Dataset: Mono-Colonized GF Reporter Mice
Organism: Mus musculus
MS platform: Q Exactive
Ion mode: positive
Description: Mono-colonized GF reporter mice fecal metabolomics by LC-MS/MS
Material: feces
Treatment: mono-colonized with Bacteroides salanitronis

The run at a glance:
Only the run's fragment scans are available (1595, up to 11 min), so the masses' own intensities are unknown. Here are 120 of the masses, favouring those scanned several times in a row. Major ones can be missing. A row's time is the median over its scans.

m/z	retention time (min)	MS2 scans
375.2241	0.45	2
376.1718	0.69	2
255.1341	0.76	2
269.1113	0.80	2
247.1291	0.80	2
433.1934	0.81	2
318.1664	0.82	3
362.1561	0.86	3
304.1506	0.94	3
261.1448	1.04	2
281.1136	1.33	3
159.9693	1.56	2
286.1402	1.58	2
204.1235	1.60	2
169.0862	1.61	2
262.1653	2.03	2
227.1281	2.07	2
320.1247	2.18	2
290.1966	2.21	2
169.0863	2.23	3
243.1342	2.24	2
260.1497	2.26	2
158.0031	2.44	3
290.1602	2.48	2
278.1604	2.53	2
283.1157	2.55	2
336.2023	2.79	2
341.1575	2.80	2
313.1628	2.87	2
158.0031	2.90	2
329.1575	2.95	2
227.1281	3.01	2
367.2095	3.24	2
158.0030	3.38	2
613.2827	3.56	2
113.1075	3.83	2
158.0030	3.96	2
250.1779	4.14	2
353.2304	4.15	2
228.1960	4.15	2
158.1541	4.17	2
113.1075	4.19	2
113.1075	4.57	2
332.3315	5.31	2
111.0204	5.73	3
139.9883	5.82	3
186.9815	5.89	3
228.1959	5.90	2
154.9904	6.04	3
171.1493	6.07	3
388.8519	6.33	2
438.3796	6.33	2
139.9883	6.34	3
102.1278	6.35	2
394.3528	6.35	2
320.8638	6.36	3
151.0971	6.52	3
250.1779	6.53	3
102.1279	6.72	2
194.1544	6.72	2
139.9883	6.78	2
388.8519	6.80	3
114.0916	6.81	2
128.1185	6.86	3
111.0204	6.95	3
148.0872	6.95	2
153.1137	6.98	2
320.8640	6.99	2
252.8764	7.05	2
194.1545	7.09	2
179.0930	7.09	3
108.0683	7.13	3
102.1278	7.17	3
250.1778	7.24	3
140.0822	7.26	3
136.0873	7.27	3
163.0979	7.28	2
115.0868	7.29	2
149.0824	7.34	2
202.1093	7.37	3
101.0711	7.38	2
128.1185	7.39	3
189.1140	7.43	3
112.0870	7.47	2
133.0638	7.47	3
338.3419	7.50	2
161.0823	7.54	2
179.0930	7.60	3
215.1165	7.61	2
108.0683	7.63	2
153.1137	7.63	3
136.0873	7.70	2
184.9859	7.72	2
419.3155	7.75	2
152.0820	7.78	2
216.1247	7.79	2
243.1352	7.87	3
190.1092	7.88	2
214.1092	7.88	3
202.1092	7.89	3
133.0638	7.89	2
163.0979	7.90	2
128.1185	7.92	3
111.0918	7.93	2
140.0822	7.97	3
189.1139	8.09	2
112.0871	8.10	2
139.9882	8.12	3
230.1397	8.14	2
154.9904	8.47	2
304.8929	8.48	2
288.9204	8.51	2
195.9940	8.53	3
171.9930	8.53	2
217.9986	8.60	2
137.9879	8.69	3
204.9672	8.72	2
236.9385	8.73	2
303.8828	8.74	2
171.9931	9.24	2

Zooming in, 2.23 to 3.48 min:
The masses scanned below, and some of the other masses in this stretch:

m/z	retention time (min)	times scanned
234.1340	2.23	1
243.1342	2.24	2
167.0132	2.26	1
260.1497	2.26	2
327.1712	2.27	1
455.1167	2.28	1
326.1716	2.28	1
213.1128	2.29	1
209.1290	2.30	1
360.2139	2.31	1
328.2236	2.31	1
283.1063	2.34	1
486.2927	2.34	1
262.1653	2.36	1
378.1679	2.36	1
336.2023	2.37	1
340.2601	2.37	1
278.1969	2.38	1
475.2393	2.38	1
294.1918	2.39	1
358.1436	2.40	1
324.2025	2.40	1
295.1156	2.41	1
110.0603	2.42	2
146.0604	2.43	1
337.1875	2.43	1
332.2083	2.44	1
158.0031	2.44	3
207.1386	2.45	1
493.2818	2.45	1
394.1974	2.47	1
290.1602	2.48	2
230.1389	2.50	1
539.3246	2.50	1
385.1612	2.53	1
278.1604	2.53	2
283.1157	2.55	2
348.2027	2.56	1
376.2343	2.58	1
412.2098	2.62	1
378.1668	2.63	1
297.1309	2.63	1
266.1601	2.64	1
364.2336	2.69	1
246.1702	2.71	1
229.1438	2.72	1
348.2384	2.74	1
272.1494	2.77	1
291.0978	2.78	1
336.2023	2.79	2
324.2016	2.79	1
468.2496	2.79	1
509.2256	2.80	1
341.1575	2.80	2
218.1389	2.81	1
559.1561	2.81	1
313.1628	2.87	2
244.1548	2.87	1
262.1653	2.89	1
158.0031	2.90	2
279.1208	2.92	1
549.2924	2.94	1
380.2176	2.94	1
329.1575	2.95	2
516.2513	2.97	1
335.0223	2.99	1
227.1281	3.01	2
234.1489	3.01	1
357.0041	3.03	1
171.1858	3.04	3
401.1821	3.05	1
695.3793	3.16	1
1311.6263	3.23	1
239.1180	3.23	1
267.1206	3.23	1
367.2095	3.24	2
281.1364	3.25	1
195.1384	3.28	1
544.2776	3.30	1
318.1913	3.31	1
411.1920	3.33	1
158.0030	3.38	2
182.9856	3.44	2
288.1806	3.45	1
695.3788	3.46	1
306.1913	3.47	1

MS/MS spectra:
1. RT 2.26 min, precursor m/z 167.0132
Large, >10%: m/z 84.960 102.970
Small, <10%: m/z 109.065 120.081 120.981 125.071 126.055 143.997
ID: Reads as inorganic or metal-containing ion.

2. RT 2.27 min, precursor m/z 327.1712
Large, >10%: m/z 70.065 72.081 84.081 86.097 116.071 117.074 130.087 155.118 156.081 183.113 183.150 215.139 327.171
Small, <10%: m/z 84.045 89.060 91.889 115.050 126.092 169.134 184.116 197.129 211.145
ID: Ranked ion formulas (unconfirmed): C19H23N2O3+, score 0.53. The first would be C19H22N2O3 as [M+H]+. Under C19H23N2O3+: fragments: 211.145 C11H19N2O2+, 197.129 C10H17N2O2+, 183.113 C9H15N2O2+, 169.134 C9H17N2O+, 156.081 C11H10N+, 155.118 C8H15N2O+, 130.087 C6H12NO2+, 126.092 C7H12NO+, 116.071 C5H10NO2+, 115.050 C4H7N2O2+, 86.097 C5H12N+, 84.081 C5H10N+, 84.045 C4H6NO+, 72.081 C4H10N+, 70.065 C4H8N+.

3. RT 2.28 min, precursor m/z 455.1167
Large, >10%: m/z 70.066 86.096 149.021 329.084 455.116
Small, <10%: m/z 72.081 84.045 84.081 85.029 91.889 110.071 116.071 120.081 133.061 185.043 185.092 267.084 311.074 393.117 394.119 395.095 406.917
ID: Mass differences fit C2H4O2 to 395.095. By mass alone: 120.081 C8H10N+, 116.071 C5H10NO2+, 110.071 C5H8N3+, 86.096 C5H12N+, 85.029 C4H5O2+, 84.081 C5H10N+, 84.045 C4H6NO+, 72.081 C4H10N+, 70.066 C4H8N+. Possible markers: 120.081 (phenylalanine immonium), 110.071 (histidine immonium), 86.096 (leucine or isoleucine immonium).

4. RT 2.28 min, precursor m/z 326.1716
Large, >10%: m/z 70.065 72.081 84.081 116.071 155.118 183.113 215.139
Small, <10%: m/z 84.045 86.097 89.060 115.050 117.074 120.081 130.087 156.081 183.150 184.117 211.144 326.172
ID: Ion formula C15H24N3O5+; adduct and structure open. Class: Carboxylic acids and derivatives.
Fragment ions: 70.065 C4H8N+ | 72.081 C4H10N+ | 84.045 C4H6NO+ | 84.081 C5H10N+ | 86.097 C5H12N+ | 89.060 C4H9O2+ | 115.050 C4H7N2O2+ | 116.071 C5H10NO2+ | 130.087 C6H12NO2+ | 155.118 C8H15N2O+ | 156.081 C11H10N+ | 183.113 C9H15N2O2+ | 183.150 C10H19N2O+ | 215.139 C10H19N2O3+ | 326.172 precursor
Candidates, with the chance of each: Glu-Val-Pro, CC(C)C(NC(=O)C(N)CCC(=O)O)C(=O)N1CCCC1C(=O)O as [M+H-H2O]+ (0.10) | CC(C)C(NC(=O)C1CCC(=O)N1)C(=O)N1CCCC1C(=O)O as [M+H]+ (in silico) (0.07) | none of these (0.83)

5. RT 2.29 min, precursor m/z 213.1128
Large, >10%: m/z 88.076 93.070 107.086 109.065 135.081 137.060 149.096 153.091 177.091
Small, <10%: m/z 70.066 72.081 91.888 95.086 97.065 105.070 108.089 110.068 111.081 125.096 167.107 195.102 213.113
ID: C11H17O4+; most likely C11H16O4 as [M+H]+. No structure assigned.
Fragment ions: 93.070 C7H9+ | 95.086 C7H11+ | 97.065 C6H9O+ | 105.070 C8H9+ | 107.086 C8H11+ | 109.065 C7H9O+ | 111.081 C7H11O+ | 125.096 C8H13O+ | 135.081 C9H11O+ | 137.060 C8H9O2+ | 149.096 C10H13O+ | 153.091 C9H13O2+ | 167.107 C10H15O2+ | 177.091 C11H13O2+ | 195.102 C11H15O3+ | 213.113 precursor

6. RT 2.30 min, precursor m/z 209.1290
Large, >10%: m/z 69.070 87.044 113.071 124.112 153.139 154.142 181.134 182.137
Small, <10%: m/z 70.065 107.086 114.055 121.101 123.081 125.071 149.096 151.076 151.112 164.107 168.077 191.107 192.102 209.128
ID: Best ion formula, uncertain: C11H17N2O2+.
Fragment ions: 69.070 C5H9+ | 70.065 C4H8N+ | 87.044 C4H7O2+ | 107.086 C8H11+ | 113.071 C5H9N2O+ | 114.055 C5H8NO2+ | 121.101 C9H13+ | 123.081 C8H11O+ | 124.112 C8H14N+ | 125.071 C6H9N2O+ | 149.096 C10H13O+ | 151.076 C9H11O2+ | 151.112 C10H15O+ | 153.139 C9H17N2+ | 164.107 C10H14NO+ | 181.134 C10H17N2O+ | 192.102 C11H14NO2+ | 209.128 precursor

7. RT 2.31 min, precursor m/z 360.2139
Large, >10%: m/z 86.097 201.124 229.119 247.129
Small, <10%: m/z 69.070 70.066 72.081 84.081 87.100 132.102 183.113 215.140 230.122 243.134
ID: C16H30N3O6+; most likely C16H29N3O6 as [M+H]+. No structure assigned.
Fragment ions: 69.070 C5H9+ | 70.066 C4H8N+ | 72.081 C4H10N+ | 84.081 C5H10N+ | 86.097 C5H12N+ | 132.102 C6H14NO2+ | 183.113 C9H15N2O2+ | 201.124 C9H17N2O3+ | 229.119 C10H17N2O4+ | 247.129 C10H19N2O5+
Candidates for C16H29N3O6 [M+H]+, with the chance of each: Ile-Asp-Ile, CCC(C)C(N)C(=O)NC(CC(=O)O)C(=O)NC(C(=O)O)C(C)CC (0.13) | Leu-Asp-Ile, CCC(C)C(NC(=O)C(CC(=O)O)NC(=O)C(N)CC(C)C)C(=O)O (0.08) | Ile-Asp-Leu, CCC(C)C(N)C(=O)NC(CC(=O)O)C(=O)NC(CC(C)C)C(=O)O (0.06) | Leu-Asp-Leu, CC(C)CC(N)C(=O)NC(CC(=O)O)C(=O)NC(CC(C)C)C(=O)O (0.06) | none of these (0.67)

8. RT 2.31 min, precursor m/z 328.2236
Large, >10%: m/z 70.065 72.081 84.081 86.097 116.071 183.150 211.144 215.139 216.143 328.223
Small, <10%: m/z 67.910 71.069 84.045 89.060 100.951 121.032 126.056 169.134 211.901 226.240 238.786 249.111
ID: C16H30N3O4+; most likely C16H29N3O4 as [M+H]+. No structure assigned.
Fragment ions: 70.065 C4H8N+ | 72.081 C4H10N+ | 84.045 C4H6NO+ | 84.081 C5H10N+ | 86.097 C5H12N+ | 116.071 C5H10NO2+ | 126.056 C6H8NO2+ | 169.134 C9H17N2O+ | 183.150 C10H19N2O+ | 211.144 C11H19N2O2+ | 215.139 C10H19N2O3+ | 328.223 precursor
Candidates for C16H29N3O4 [M+H]+, with the chance of each: Ile-Pro-Val, CCC(C)C(N)C(=O)N1CCCC1C(=O)NC(C(=O)O)C(C)C (0.28) | Leu-Pro-Val, CC(C)CC(N)C(=O)N1CCCC1C(=O)NC(C(=O)O)C(C)C (0.10) | CCC(C)C(NC(=O)C1CCCN1C(=O)C(N)C(C)C)C(=O)O (0.03) | none of these (0.59)

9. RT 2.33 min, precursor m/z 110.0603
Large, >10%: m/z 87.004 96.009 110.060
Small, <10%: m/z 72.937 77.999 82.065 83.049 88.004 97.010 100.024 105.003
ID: Ion formula C6H8NO+; adduct and structure open. A better scan would help confirm this. Some main peaks are unassigned, so the spectrum may be mixed.

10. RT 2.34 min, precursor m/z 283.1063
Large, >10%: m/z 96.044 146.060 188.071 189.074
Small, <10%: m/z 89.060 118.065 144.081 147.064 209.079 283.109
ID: C14H16N2NaO3+; most likely C14H16N2O3 as [M+Na]+. No structure assigned. This ion alone may not settle the call.
Fragment ions: 96.044 C5H6NO+ | 118.065 C8H8N+ | 144.081 C10H10N+ | 146.060 C9H8NO+ | 188.071 C11H10NO2+ | 283.109 precursor

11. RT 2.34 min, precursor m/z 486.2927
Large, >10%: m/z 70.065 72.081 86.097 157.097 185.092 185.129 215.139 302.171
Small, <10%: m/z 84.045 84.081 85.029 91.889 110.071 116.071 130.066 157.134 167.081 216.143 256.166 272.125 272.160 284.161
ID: C22H40N5O7+; most likely C22H39N5O7 as [M+H]+. No structure assigned. Class: Polypeptides.
Fragment ions: 70.065 C4H8N+ | 72.081 C4H10N+ | 84.045 C4H6NO+ | 84.081 C5H10N+ | 85.029 C4H5O2+ | 86.097 C5H12N+ | 116.071 C5H10NO2+ | 130.066 C9H8N+ | 157.097 C7H13N2O2+ | 157.134 C8H17N2O+ | 185.092 C8H13N2O3+ | 185.129 C9H17N2O2+ | 215.139 C10H19N2O3+ | 284.161 C13H22N3O4+ | 302.171 C13H24N3O5+
Candidates for C22H39N5O7 [M+H]+, with the chance of each: CC(C)CC(NC(=O)C(C)N)C(=O)NC(CO)C(=O)N1CCCC1C(=O)NC(C(=O)O)C(C)C (in silico) (0.06) | CC(C)CC(N)C(=O)NC(C)C(=O)NC(CO)C(=O)N1CCCC1C(=O)NC(C(=O)O)C(C)C (in silico) (0.06) | none of these (0.88)

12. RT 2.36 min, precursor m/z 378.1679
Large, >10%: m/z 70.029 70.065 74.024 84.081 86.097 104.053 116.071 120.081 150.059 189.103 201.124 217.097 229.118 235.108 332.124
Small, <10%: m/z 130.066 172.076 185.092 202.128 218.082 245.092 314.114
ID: [M+H]+ of C18H23N3O6; a weak lead is Asp-Phe-Pro, NC(CC(=O)O)C(=O)NC(Cc1ccccc1)C(=O)N1CCCC1C(=O)O or something close to it.
Fragment ions: 70.029 C3H4NO+ | 70.065 C4H8N+ | 74.024 C2H4NO2+ | 84.081 C5H10N+ | 86.097 C5H12N+ | 116.071 C5H10NO2+ | 120.081 C8H10N+ | 130.066 C9H8N+ | 172.076 C11H10NO+ | 185.092 C8H13N2O3+ | 189.103 C11H13N2O+ | 201.124 C9H17N2O3+ | 217.097 C12H13N2O2+ | 218.082 C12H12NO3+ | 229.118 C10H17N2O4+ | 235.108 C12H15N2O3+ | 245.092 C13H13N2O3+ | 314.114 C16H16N3O4+ | 332.124 C16H18N3O5+

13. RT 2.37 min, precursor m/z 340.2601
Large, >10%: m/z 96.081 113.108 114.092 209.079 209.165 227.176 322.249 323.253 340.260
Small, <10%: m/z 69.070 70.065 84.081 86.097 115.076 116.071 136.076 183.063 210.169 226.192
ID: Best ion formula, uncertain: C18H34N3O3+.
Fragment ions: 69.070 C5H9+ | 70.065 C4H8N+ | 84.081 C5H10N+ | 86.097 C5H12N+ | 96.081 C6H10N+ | 113.108 C6H13N2+ | 114.092 C6H12NO+ | 116.071 C5H10NO2+ | 136.076 C8H10NO+ | 209.165 C12H21N2O+ | 226.192 C12H24N3O+ | 227.176 C12H23N2O2+ | 322.249 C18H32N3O2+ | 340.260 precursor
Candidates for C18H33N3O3 [M+H]+, with the chance of each: O=C1CCCCCNC(=O)CCCCCNC(=O)CCCCCN1 (0.38) | none of these (0.62)

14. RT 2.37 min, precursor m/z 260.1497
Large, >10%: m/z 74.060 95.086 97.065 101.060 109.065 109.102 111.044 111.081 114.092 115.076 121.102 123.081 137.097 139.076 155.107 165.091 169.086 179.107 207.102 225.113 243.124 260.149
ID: Ion formula C12H22NO5+; adduct and structure open.
Fragment ions: 95.086 C7H11+ | 97.065 C6H9O+ | 101.060 C5H9O2+ | 109.065 C7H9O+ | 109.102 C8H13+ | 111.044 C6H7O2+ | 111.081 C7H11O+ | 115.076 C6H11O2+ | 121.102 C9H13+ | 123.081 C8H11O+ | 137.097 C9H13O+ | 139.076 C8H11O2+ | 155.107 C9H15O2+ | 165.091 C10H13O2+ | 169.086 C9H13O3+ | 179.107 C11H15O2+ | 207.102 C12H15O3+ | 225.113 C12H17O4+ | 243.124 C12H19O5+ | 260.149 precursor

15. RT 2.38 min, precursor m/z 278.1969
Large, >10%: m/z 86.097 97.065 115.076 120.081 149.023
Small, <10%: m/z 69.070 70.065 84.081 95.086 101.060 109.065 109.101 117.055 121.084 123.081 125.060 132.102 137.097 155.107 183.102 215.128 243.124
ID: Best ion formula, uncertain: C13H28NO5+. A better scan would help confirm this.
Fragment ions: 95.086 C7H11+ | 97.065 C6H9O+ | 101.060 C5H9O2+ | 115.076 C6H11O2+ | 117.055 C5H9O3+ | 123.081 C8H11O+ | 125.060 C7H9O2+ | 215.128 C11H19O4+

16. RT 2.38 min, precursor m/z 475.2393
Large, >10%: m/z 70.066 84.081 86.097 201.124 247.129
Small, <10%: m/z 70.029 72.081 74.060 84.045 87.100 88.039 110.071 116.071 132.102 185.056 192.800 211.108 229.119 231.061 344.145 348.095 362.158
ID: C20H35N4O9+; most likely C20H34N4O9 as [M+H]+. No structure assigned. Class: Polypeptides.
Fragment ions: 70.029 C3H4NO+ | 70.066 C4H8N+ | 72.081 C4H10N+ | 84.081 C5H10N+ | 86.097 C5H12N+ | 88.039 C3H6NO2+ | 116.071 C5H10NO2+ | 132.102 C6H14NO2+ | 185.056 C7H9N2O4+ | 201.124 C9H17N2O3+ | 229.119 C10H17N2O4+ | 231.061 C8H11N2O6+ | 247.129 C10H19N2O5+ | 344.145 C14H22N3O7+

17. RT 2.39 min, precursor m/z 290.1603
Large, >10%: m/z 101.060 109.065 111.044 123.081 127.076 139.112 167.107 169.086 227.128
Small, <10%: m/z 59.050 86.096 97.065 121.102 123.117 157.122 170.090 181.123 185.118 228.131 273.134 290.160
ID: Ion formula C13H24NO6+; adduct and structure open.
Fragment ions: 101.060 C5H9O2+ | 109.065 C7H9O+ | 111.044 C6H7O2+ | 121.102 C9H13+ | 123.081 C8H11O+ | 123.117 C9H15+ | 127.076 C7H11O2+ | 139.112 C9H15O+ | 157.122 C9H17O2+ | 167.107 C10H15O2+ | 169.086 C9H13O3+ | 185.118 C10H17O3+ | 227.128 C12H19O4+ | 273.134 C13H21O6+ | 290.160 precursor

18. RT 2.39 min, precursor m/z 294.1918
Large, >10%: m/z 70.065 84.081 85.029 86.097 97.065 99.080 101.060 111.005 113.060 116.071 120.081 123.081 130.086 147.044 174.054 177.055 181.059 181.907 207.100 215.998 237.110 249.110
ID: Best ion formula, uncertain: C13H28NO6+. A better scan would help confirm this.
Fragment ions: 85.029 C4H5O2+ | 97.065 C6H9O+ | 99.080 C6H11O+ | 101.060 C5H9O2+ | 113.060 C6H9O2+ | 123.081 C8H11O+ | 147.044 C9H7O2+

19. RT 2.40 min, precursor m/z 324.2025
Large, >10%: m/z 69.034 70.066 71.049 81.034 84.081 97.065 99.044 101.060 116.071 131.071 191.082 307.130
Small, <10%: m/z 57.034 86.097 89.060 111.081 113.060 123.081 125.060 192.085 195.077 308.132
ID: C14H30NO7+; most likely C14H26O7 as [M+NH4]+. No structure assigned.
Fragment ions: 57.034 C3H5O+ | 69.034 C4H5O+ | 71.049 C4H7O+ | 81.034 C5H5O+ | 89.060 C4H9O2+ | 97.065 C6H9O+ | 99.044 C5H7O2+ | 101.060 C5H9O2+ | 111.081 C7H11O+ | 113.060 C6H9O2+ | 125.060 C7H9O2+ | 131.071 C6H11O3+

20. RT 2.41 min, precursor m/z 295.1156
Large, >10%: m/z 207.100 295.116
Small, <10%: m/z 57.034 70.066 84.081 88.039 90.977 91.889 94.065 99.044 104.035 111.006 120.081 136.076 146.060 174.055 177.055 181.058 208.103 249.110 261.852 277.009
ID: Mass differences fit CH2O2 to 249.110. By mass alone: 136.076 C8H10NO+, 120.081 C8H10N+, 104.035 C3H6NO3+, 99.044 C5H7O2+, 94.065 C6H8N+, 88.039 C3H6NO2+, 84.081 C5H10N+, 70.066 C4H8N+, 57.034 C3H5O+. Possible markers: 136.076 (tyrosine immonium), 120.081 (phenylalanine immonium), 84.081 (lysine or pipecolate immonium).

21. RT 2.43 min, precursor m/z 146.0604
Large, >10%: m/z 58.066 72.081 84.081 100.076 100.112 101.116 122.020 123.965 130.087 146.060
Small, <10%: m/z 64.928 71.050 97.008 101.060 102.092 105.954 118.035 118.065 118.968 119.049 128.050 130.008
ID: Ion formula C9H8NO+; adduct and structure open. A better scan would help confirm this. Some main peaks are unassigned, so the spectrum may be mixed.

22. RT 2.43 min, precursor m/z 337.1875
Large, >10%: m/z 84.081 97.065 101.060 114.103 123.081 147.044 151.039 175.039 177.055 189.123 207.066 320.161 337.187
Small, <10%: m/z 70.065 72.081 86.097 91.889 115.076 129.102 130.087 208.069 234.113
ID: [M+H]+ of C16H24N4O4; probably Sinapoylagmatine, COc1cc(C=CC(=O)NCCCCN=C(N)N)cc(OC)c1O or a near isomer.
Fragment ions: 70.065 C4H8N+ | 72.081 C4H10N+ | 84.081 C5H10N+ | 86.097 C5H12N+ | 97.065 C6H9O+ | 101.060 C5H9O2+ | 114.103 C5H12N3+ | 115.076 C6H11O2+ | 123.081 C8H11O+ | 129.102 C6H13N2O+ | 130.087 C6H12NO2+ | 147.044 C9H7O2+ | 151.039 C8H7O3+ | 175.039 C10H7O3+ | 177.055 C10H9O3+ | 189.123 C8H17N2O3+ | 207.066 C11H11O4+ | 234.113 C13H16NO3+ | 320.161 C16H22N3O4+ | 337.187 precursor

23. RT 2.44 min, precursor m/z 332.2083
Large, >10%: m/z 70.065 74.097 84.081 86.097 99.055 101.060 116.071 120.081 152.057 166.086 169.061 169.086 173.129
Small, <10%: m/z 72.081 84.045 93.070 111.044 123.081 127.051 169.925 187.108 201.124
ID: Best ion formula, uncertain: C16H30NO6+. A better scan would help confirm this.
Fragment ions: 70.065 C4H8N+ | 72.081 C4H10N+ | 74.097 C4H12N+ | 84.045 C4H6NO+ | 84.081 C5H10N+ | 86.097 C5H12N+ | 93.070 C7H9+ | 101.060 C5H9O2+ | 111.044 C6H7O2+ | 116.071 C5H10NO2+ | 120.081 C8H10N+ | 123.081 C8H11O+ | 166.086 C9H12NO2+ | 169.086 C9H13O3+

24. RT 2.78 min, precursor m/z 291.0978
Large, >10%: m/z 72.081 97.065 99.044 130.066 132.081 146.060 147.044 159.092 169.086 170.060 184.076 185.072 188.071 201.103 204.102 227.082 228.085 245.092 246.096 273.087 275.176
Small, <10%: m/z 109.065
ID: Ion C14H15N2O5+; neutral C14H14N2O5, RDBE 9; structure open.
Fragment ions: 72.081 C4H10N+ | 97.065 C6H9O+ | 99.044 C5H7O2+ | 109.065 C7H9O+ | 130.066 C9H8N+ | 132.081 C9H10N+ | 146.060 C9H8NO+ | 147.044 C9H7O2+ | 159.092 C10H11N2+ | 170.060 C11H8NO+ | 184.076 C12H10NO+ | 185.072 C11H9N2O+ | 188.071 C11H10NO2+ | 201.103 C12H13N2O+ | 204.102 C12H14NO2+ | 227.082 C13H11N2O2+ | 245.092 C13H13N2O3+ | 273.087 C14H13N2O4+

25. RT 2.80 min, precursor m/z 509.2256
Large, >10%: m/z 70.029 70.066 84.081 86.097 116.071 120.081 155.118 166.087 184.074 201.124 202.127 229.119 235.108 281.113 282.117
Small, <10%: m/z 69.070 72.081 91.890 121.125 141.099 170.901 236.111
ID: C23H33N4O9+; most likely C23H32N4O9 as [M+H]+. No structure assigned. Class: Polypeptides.
Fragment ions: 69.070 C5H9+ | 70.029 C3H4NO+ | 70.066 C4H8N+ | 72.081 C4H10N+ | 84.081 C5H10N+ | 86.097 C5H12N+ | 116.071 C5H10NO2+ | 120.081 C8H10N+ | 155.118 C8H15N2O+ | 166.087 C9H12NO2+ | 201.124 C9H17N2O3+ | 229.119 C10H17N2O4+ | 235.108 C12H15N2O3+ | 281.113 C13H17N2O5+

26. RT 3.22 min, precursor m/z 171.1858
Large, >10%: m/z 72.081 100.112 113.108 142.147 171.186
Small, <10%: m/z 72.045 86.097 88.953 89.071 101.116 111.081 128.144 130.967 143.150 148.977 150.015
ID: C10H23N2+; most likely C10H22N2 as [M+H]+. No structure assigned.
Fragment ions: 72.081 C4H10N+ | 86.097 C5H12N+ | 100.112 C6H14N+ | 113.108 C6H13N2+ | 128.144 C8H18N+ | 171.186 precursor
Candidates for C10H22N2 [M+H]+, with the chance of each: N,N,N',N'-tetraethylethene-1,2-diamine, CCN(C=CN(CC)CC)CC (0.17) | none of these (0.83)

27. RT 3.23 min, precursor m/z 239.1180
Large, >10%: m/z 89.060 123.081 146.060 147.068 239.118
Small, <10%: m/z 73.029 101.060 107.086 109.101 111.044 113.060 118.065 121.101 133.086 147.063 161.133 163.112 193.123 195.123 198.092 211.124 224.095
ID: Reads as calcium adduct ion (CaC9H19N4O+).

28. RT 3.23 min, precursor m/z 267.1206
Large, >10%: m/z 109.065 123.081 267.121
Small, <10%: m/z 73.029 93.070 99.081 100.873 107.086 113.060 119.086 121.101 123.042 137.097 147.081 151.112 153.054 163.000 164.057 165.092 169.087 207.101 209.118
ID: Best ion formula, uncertain: C12H20NaO5+.
Fragment ions: 73.029 C3H5O2+ | 93.070 C7H9+ | 99.081 C6H11O+ | 107.086 C8H11+ | 109.065 C7H9O+ | 113.060 C6H9O2+ | 119.086 C9H11+ | 121.101 C9H13+ | 123.042 C5H8NaO2+ | 123.081 C8H11O+ | 137.097 C9H13O+ | 147.081 C10H11O+ | 151.112 C10H15O+ | 153.054 C8H9O3+ | 165.092 C10H13O2+ | 169.087 C9H13O3+ | 207.101 C10H16NaO3+ | 209.118 C12H17O3+ | 267.121 precursor
Candidates for C12H20O5 [M+Na]+, with the chance of each: Penicimonoterpene, CC(=O)OCC(C)=CCCC(C)(O)CC(=O)O (0.12) | none of these (0.88)

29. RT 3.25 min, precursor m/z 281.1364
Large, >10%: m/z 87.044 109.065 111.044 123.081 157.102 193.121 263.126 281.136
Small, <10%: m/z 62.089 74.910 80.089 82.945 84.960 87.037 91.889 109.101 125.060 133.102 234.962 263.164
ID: Best ion formula, uncertain: C13H22NaO5+. A better scan would help confirm this.
Fragment ions: 87.044 C4H7O2+ | 109.065 C7H9O+ | 109.101 C8H13+ | 111.044 C6H7O2+ | 123.081 C8H11O+ | 125.060 C7H9O2+ | 133.102 C10H13+ | 157.102 C12H13+ | 193.121 C10H18NaO2+ | 263.126 C13H20NaO4+ | 281.136 precursor

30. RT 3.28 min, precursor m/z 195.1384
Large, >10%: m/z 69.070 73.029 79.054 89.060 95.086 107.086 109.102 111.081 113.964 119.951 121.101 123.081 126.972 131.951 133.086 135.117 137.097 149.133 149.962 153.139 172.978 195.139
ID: C12H19O2+; most likely C12H18O2 as [M+H]+. No structure assigned.
Fragment ions: 69.070 C5H9+ | 73.029 C3H5O2+ | 79.054 C6H7+ | 95.086 C7H11+ | 107.086 C8H11+ | 109.102 C8H13+ | 111.081 C7H11O+ | 121.101 C9H13+ | 123.081 C8H11O+ | 135.117 C10H15+ | 137.097 C9H13O+ | 149.133 C11H17+ | 195.139 precursor
Candidates for C12H18O2 [M+H]+, with the chance of each: C=C(C)C1CC=C(C)C(OC(C)=O)C1 (0.17) | none of these (0.83)

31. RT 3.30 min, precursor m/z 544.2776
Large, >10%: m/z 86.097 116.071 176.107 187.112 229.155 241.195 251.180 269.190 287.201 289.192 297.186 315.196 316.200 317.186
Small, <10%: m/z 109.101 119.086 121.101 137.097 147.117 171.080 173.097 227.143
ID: Best ion formula, uncertain: C26H42NO11+. A better scan would help confirm this.
Fragment ions: 109.101 C8H13+ | 119.086 C9H11+ | 121.101 C9H13+ | 137.097 C9H13O+ | 147.117 C11H15+ | 171.080 C12H11O+ | 173.097 C12H13O+ | 176.107 C11H14NO+ | 187.112 C13H15O+ | 227.143 C16H19O+ | 241.195 C18H25+ | 251.180 C19H23+ | 269.190 C19H25O+ | 287.201 C19H27O2+ | 297.186 C20H25O2+ | 315.196 C20H27O3+

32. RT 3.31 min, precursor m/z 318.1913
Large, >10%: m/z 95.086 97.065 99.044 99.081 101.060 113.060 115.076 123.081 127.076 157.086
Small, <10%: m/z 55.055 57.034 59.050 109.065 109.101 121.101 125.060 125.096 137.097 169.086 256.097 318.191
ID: C15H28NO6+; most likely C15H24O6 as [M+NH4]+. No structure assigned.
Fragment ions: 55.055 C4H7+ | 57.034 C3H5O+ | 59.050 C3H7O+ | 95.086 C7H11+ | 97.065 C6H9O+ | 99.044 C5H7O2+ | 99.081 C6H11O+ | 101.060 C5H9O2+ | 109.065 C7H9O+ | 109.101 C8H13+ | 113.060 C6H9O2+ | 115.076 C6H11O2+ | 121.101 C9H13+ | 123.081 C8H11O+ | 125.060 C7H9O2+ | 125.096 C8H13O+ | 127.076 C7H11O2+ | 137.097 C9H13O+ | 157.086 C8H13O3+ | 169.086 C9H13O3+ | 318.191 precursor
Candidates for C15H24O6 [M+NH4]+, with the chance of each: CC=COC1C(C2COC(C)(C)O2)OC2OC(C)(C)OC21 (0.11) | none of these (0.89)

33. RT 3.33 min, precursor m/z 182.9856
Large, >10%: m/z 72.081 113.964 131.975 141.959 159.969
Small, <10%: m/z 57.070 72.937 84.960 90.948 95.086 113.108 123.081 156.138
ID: Reads as iron adduct ion (FeC5H7N2O2+).

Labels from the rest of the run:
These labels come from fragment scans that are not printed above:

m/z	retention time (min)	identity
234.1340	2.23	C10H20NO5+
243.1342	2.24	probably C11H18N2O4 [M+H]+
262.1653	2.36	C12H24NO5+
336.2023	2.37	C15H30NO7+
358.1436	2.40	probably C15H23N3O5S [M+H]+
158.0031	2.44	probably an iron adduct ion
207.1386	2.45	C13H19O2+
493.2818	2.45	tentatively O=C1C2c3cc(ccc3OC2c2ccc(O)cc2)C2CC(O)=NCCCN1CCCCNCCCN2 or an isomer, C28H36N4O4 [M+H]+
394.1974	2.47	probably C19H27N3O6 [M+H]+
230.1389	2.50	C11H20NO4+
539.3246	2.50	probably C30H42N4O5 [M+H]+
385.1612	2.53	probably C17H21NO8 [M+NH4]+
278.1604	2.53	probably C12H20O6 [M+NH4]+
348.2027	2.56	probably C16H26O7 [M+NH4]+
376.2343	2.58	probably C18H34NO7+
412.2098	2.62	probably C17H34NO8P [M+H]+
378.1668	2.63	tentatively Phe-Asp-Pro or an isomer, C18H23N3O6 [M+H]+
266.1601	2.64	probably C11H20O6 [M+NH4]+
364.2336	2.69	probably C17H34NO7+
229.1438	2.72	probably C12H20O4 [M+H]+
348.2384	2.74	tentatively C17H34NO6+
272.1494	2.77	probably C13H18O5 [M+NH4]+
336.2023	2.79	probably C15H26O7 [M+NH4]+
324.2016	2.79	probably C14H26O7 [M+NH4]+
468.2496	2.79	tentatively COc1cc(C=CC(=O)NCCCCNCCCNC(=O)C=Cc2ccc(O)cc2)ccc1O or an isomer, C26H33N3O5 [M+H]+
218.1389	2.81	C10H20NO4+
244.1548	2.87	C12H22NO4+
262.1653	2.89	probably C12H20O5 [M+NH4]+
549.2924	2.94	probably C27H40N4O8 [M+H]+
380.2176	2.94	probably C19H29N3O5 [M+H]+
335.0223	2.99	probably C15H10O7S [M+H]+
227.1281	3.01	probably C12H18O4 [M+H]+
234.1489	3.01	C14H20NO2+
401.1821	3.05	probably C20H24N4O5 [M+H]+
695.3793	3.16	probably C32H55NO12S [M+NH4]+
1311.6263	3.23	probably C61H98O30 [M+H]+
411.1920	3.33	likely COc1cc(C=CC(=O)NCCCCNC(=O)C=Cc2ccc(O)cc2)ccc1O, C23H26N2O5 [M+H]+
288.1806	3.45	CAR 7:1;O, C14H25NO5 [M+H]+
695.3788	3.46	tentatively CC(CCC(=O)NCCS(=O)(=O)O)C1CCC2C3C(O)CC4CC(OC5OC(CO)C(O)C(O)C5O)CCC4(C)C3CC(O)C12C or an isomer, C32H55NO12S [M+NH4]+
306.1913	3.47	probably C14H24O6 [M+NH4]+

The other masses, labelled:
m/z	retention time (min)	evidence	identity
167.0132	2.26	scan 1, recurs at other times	probably an inorganic or metal-containing ion (perhaps background, or a peak's tail)
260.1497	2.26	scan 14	C12H22NO5+
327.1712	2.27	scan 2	unassigned
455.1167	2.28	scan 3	unassigned
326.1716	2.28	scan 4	C15H24N3O5+
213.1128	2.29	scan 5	probably C11H16O4 [M+H]+
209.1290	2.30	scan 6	tentatively C11H17N2O2+
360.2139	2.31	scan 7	probably C16H29N3O6 [M+H]+
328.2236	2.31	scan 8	probably C16H29N3O4 [M+H]+
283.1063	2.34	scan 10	probably C14H16N2O3 [M+Na]+
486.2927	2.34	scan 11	probably C22H39N5O7 [M+H]+
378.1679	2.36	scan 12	tentatively Asp-Phe-Pro or an isomer, C18H23N3O6 [M+H]+
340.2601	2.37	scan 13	tentatively C18H34N3O3+
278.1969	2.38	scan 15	tentatively C13H28NO5+
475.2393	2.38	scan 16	probably C20H34N4O9 [M+H]+
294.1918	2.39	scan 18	tentatively C13H28NO6+
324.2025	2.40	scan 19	probably C14H26O7 [M+NH4]+
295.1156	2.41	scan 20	unassigned
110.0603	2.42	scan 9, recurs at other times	probably C6H8NO+ (the spectrum may be mixed) (perhaps background, or a peak's tail)
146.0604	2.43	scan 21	probably C9H8NO+ (the spectrum may be mixed)
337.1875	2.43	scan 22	likely Sinapoylagmatine or an isomer, C16H24N4O4 [M+H]+
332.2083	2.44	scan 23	tentatively C16H30NO6+
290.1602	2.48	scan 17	C13H24NO6+
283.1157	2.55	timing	probably [M+Na]+ of the molecule that gives 278.1604 (C12H20O6)
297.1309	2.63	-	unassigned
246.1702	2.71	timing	probably [M+NH4]+ of the molecule that gives 229.1438 (C12H20O4)
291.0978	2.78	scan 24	C14H15N2O5+
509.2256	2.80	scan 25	probably C23H32N4O9 [M+H]+
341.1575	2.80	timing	probably [M+Na]+ of the molecule that gives 336.2023 (C15H26O7)
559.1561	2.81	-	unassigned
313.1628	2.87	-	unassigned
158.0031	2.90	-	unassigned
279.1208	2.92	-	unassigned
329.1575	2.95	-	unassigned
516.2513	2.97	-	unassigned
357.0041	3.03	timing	probably [M+Na]+ of the molecule that gives 335.0223 (C15H10O7S)
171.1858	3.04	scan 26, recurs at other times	probably C10H22N2 [M+H]+ (perhaps background, or a peak's tail)
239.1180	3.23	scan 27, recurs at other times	probably a calcium adduct ion (perhaps background, or a peak's tail)
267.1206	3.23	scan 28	tentatively C12H20NaO5+
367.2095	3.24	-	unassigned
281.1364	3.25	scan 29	tentatively C13H22NaO5+
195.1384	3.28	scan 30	probably C12H18O2 [M+H]+
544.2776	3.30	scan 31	tentatively C26H42NO11+
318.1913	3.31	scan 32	probably C15H24O6 [M+NH4]+
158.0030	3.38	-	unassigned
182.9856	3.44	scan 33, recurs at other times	probably an iron adduct ion (perhaps background, or a peak's tail)

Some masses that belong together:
- At 2.53 min, 2 masses probably come from one molecule, C12H20O6: 278.1604 [M+NH4]+ and 283.1157 [M+Na]+.
- At 2.72 min, 2 masses probably come from one molecule, C12H20O4: 229.1438 [M+H]+ and 246.1702 [M+NH4]+.
- At 2.79 min, 2 masses probably come from one molecule, C15H26O7: 336.2023 [M+NH4]+ and 341.1575 [M+Na]+.
- At 2.99 min, 2 masses probably come from one molecule, C15H10O7S: 335.0223 [M+H]+ and 357.0041 [M+Na]+.